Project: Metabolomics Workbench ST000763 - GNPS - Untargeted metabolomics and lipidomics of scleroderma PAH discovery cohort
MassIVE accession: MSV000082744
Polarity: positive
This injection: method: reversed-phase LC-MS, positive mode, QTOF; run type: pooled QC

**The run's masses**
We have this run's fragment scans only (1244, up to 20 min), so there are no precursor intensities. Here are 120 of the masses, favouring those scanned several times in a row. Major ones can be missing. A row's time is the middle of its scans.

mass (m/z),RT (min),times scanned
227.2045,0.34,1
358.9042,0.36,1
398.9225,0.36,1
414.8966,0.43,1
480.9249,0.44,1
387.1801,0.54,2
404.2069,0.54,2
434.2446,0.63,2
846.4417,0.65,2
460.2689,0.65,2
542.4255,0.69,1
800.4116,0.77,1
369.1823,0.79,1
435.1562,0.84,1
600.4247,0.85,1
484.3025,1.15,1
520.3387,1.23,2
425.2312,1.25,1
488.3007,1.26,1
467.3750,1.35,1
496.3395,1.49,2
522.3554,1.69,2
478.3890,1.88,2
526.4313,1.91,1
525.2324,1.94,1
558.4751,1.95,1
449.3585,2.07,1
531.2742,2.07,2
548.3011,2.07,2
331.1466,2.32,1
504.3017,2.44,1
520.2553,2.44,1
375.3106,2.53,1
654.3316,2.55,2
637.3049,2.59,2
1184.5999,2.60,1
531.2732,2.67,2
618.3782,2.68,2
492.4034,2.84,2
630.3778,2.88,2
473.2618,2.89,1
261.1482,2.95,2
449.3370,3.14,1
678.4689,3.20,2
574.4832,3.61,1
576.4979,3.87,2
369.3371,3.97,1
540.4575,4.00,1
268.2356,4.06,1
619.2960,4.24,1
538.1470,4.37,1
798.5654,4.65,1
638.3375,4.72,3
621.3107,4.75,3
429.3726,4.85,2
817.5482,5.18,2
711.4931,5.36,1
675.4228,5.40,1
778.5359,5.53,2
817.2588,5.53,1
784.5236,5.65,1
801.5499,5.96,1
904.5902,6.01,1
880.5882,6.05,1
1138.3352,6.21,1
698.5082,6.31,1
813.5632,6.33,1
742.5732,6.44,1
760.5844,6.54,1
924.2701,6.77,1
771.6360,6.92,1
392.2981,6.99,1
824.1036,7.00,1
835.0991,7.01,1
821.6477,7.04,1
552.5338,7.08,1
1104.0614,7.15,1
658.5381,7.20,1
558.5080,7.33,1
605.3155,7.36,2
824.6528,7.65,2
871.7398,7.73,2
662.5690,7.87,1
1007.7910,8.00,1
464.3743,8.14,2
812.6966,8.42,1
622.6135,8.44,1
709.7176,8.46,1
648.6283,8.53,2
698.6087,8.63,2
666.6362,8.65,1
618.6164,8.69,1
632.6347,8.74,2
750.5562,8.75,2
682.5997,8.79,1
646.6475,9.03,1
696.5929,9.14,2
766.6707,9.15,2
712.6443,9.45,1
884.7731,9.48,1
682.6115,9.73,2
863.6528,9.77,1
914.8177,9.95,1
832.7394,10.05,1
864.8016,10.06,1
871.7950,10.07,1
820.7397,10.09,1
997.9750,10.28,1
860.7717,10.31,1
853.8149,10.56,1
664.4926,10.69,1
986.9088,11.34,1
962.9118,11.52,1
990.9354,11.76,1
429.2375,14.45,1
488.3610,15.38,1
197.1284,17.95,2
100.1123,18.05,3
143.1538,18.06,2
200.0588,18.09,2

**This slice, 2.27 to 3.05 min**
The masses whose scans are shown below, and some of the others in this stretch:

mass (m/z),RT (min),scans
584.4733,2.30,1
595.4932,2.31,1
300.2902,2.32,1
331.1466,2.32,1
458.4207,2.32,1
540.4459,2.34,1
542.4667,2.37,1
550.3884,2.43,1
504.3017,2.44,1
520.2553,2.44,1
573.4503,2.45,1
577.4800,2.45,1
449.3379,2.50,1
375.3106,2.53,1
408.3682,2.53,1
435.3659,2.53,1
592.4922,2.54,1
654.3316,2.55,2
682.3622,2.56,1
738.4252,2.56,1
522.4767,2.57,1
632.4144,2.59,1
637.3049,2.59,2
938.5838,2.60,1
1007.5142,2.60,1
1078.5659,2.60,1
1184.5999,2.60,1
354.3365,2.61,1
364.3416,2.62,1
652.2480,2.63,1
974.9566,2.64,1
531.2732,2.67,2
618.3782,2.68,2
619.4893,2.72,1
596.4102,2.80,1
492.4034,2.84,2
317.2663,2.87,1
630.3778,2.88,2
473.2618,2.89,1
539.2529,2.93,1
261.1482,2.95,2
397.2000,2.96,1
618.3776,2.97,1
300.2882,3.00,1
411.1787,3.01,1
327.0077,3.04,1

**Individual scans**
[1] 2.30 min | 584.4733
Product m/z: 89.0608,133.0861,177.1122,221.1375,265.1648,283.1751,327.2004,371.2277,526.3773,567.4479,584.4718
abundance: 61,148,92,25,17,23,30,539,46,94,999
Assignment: [M+NH4]+ of C30H62O9; a weak lead is CCCCCCCCCCCCCCOCCOCCOCCOCCOCCOCCOCCOCCO or something close to it. Estimated probability 0.51. Likely class: Organooxygen compounds.
Candidates for C30H62O9 [M+NH4]+, with the chance of each: 0.39 CCCCCCCCCCCCCCOCCOCCOCCOCCOCCOCCOCCOCCO; 0.05 CCCCCCCCCCCCC(C)OCCOCCOCCOCCOCCOCCOCCOCCO (in silico); 0.56 something else

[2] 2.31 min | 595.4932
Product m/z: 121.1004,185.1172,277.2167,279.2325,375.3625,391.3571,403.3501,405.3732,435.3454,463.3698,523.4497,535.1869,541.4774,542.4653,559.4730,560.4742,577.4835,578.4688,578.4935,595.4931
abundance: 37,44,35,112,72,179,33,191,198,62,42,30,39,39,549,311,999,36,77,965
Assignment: Likely formula C36H66O6 ([M+H]+, ion C36H67O6+). Estimated probability 0.86.

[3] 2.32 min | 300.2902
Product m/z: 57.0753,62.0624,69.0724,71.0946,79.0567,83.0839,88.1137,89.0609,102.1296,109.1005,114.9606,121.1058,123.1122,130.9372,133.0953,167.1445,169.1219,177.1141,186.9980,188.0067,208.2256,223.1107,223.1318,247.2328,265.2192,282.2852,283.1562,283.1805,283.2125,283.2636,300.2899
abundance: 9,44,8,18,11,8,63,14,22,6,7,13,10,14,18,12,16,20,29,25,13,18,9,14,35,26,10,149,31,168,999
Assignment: The ion is C18H38NO2+. This scan alone may not settle the call.

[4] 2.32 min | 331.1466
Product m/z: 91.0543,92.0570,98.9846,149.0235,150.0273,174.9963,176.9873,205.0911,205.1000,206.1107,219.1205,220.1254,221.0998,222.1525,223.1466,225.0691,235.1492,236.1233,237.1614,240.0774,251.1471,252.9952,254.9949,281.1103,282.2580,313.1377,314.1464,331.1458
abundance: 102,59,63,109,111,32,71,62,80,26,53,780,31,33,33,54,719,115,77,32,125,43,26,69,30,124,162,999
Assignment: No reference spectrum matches. Tentative formulas, best first: C18H23N2O2S+, score 0.40. Neutral losses: H2O to 313.1377. Fragments with one fitting formula: 91.0543 C7H7+.

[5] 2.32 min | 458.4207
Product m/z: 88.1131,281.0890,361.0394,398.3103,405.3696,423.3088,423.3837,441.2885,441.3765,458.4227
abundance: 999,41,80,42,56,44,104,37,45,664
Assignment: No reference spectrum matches. Tentative formulas, best first: C27H56NO4+, score 0.41. Neutral losses: H2O + NH3 to 423.3837. Fragments with one fitting formula: 88.1131 C5H14N+.

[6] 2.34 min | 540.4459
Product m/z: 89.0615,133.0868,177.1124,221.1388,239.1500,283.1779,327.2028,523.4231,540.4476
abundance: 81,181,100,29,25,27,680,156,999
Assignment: Likely formula C28H58O8 ([M+NH4]+, ion C28H62NO8+). Estimated probability 0.87.
Candidates for C28H58O8 [M+NH4]+, with the chance of each: 0.26 CCCCCCCCCCCCCCOCCOCCOCCOCCOCCOCCOCCO; 0.06 CCCCCCCCCCCCC(C)OCCOCCOCCOCCOCCOCCOCCO (in silico); 0.68 something else

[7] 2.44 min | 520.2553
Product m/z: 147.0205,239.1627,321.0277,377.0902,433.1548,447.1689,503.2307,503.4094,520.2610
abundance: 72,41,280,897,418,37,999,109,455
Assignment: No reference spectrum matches. Tentative formulas, best first: C31H35N3NaO3+, score 0.10. Neutral losses: NH3 to 503.2307.

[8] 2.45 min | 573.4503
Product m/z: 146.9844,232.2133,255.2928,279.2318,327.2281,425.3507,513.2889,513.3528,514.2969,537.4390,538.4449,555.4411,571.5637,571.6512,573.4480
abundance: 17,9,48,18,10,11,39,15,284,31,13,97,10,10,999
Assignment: Tentative composition C36H61O5+.

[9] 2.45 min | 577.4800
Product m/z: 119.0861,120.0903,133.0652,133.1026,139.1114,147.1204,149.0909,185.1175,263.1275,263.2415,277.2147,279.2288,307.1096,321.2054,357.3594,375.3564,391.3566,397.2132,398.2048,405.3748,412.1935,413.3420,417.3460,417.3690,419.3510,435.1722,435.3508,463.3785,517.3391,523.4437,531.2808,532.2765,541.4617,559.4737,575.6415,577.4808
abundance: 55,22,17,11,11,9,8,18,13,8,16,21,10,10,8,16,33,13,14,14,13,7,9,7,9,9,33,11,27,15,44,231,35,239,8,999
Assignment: Tentative composition C36H65O5+. This scan alone may not settle the call. Estimated probability 0.83.

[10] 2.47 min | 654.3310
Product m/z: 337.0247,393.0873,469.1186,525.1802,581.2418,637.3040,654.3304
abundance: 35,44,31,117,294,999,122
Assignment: Tentatively CC(C)(C)c1ccc(OP2(=O)OCC3(CO2)COP(=O)(Oc2ccc(C(C)(C)C)cc2C(C)(C)C)OC3)c(C(C)(C)C)c1 (C33H50O8P2, [M+NH4]+). Estimated probability 0.63.
Candidates for C33H50O8P2 [M+NH4]+, with the chance of each: 0.63 CC(C)(C)c1ccc(OP2(=O)OCC3(CO2)COP(=O)(Oc2ccc(C(C)(C)C)cc2C(C)(C)C)OC3)c(C(C)(C)C)c1; 0.37 something else

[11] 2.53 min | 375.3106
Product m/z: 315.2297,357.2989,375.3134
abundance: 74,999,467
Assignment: Likely formula C21H42O5 ([M+H]+, ion C21H43O5+). Estimated probability 0.99.
Candidates for C21H42O5 [M+H]+, with the chance of each: 0.20 [3-hydroxy-2,2-bis(hydroxymethyl)propyl] hexadecanoate, CCCCCCCCCCCCCCCC(=O)OCC(CO)(CO)CO; 0.80 something else

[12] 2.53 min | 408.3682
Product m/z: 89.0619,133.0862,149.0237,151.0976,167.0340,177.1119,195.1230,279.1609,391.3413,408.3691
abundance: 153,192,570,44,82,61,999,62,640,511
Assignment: Likely formula C22H46O5 ([M+NH4]+, ion C22H50NO5+). Estimated probability 0.93. Likely class: Organooxygen compounds.
Candidates for C22H46O5 [M+NH4]+, with the chance of each: 0.60 2-[2-[2-(2-tetradecoxyethoxy)ethoxy]ethoxy]ethanol, CCCCCCCCCCCCCCOCCOCCOCCOCCO; 0.40 something else

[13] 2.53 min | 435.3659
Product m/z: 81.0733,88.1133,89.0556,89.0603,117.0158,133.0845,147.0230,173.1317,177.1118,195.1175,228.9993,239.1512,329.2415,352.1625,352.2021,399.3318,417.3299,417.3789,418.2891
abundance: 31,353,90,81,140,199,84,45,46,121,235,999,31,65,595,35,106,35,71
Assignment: Tentative composition C24H51O6+. This scan alone may not settle the call.

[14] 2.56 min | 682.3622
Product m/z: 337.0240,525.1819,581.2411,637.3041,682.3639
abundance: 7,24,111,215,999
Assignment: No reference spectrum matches. Tentative formulas, best first: C31H56NO15+, score 0.21. Neutral losses: C2H7N to 637.3041.

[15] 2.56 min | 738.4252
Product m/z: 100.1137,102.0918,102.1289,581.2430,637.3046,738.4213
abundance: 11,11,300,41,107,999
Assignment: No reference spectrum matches. Tentative formulas, best first: C35H64NO15+, score 0.19. Fragments with one fitting formula: 102.1289 C6H16N+.

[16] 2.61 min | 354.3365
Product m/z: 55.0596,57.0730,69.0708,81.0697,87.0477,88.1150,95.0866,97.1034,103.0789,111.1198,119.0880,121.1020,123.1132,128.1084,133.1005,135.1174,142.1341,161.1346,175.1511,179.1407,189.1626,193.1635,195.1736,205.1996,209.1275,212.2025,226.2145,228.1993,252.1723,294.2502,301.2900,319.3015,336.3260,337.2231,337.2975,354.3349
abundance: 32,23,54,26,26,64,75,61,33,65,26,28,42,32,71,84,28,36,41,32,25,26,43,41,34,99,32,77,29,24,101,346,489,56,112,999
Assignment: The ion is C22H44NO2+. Estimated probability 1.00.

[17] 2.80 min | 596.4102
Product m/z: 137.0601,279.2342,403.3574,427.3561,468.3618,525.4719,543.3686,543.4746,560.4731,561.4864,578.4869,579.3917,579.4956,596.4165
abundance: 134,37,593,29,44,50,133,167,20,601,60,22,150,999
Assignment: Likely formula C33H54O8 ([M+NH4]+, ion C33H58NO8+).

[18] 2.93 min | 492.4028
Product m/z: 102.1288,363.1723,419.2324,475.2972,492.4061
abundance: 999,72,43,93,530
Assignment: The ion is C28H55NNaO4+. This ion alone may not settle the call. Estimated probability 0.95.

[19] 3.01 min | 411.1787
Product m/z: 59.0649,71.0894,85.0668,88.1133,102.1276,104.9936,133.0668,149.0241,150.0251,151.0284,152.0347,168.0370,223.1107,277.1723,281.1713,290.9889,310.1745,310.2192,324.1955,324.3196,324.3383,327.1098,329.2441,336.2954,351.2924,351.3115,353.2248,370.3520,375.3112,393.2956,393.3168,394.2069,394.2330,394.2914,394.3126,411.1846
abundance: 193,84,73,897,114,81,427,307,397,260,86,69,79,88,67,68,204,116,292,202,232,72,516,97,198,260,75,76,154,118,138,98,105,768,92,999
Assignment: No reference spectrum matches. No formula scored well. Fragments with one fitting formula: 102.1276 C6H16N+, 88.1133 C5H14N+.

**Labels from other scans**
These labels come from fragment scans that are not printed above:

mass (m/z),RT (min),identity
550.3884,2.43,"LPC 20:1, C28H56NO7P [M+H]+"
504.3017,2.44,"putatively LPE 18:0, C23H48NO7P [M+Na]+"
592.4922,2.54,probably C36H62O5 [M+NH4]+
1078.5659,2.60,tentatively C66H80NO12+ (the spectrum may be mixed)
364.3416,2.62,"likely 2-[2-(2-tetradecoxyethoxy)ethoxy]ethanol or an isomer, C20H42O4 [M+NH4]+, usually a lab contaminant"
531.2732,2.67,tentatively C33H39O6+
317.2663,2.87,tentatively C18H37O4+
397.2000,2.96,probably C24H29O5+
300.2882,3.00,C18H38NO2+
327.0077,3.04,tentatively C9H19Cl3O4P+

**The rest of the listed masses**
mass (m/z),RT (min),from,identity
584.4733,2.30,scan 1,"tentatively CCCCCCCCCCCCCCOCCOCCOCCOCCOCCOCCOCCOCCO or an isomer, C30H62O9 [M+NH4]+, usually a lab contaminant"
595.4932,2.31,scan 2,probably C36H66O6 [M+H]+
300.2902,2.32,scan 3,probably C18H38NO2+
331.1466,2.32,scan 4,not assigned
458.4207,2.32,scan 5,not assigned
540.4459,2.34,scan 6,"probably C28H58O8 [M+NH4]+, in a PEG-type series, so probably a contaminant"
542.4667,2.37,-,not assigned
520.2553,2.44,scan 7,not assigned
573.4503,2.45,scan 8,tentatively C36H61O5+
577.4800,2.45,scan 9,tentatively C36H65O5+
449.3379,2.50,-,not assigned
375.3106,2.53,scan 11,probably C21H42O5 [M+H]+
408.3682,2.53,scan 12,"probably C22H46O5 [M+NH4]+, in a PEG-type series, so probably a contaminant"
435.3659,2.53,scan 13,tentatively C24H51O6+
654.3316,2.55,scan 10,"tentatively CC(C)(C)c1ccc(OP2(=O)OCC3(CO2)COP(=O)(Oc2ccc(C(C)(C)C)cc2C(C)(C)C)OC3)c(C(C)(C)C)c1, C33H50O8P2 [M+NH4]+, usually a lab contaminant"
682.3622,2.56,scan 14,not assigned
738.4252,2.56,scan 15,not assigned
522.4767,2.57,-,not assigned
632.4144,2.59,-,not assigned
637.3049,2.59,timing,"probably [M+H]+ of the molecule that gives 654.3316 (C33H50O8P2), usually a lab contaminant"
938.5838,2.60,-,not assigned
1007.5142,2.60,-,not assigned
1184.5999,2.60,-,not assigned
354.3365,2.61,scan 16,C22H44NO2+
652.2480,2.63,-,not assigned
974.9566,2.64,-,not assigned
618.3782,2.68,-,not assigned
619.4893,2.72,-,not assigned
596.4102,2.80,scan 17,probably C33H54O8 [M+NH4]+
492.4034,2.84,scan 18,probably C28H55NNaO4+
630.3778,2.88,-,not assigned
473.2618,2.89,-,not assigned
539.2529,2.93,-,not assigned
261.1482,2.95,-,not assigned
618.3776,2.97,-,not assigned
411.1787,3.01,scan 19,not assigned

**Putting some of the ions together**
- At 2.55 min, 2 masses probably come from one molecule, tentatively CC(C)(C)c1ccc(OP2(=O)OCC3(CO2)COP(=O)(Oc2ccc(C(C)(C)C)cc2C(C)(C)C)OC3)c(C(C)(C)C)c1 (C33H50O8P2), usually a lab contaminant: 654.3316 [M+NH4]+ and 637.3049 [M+H]+.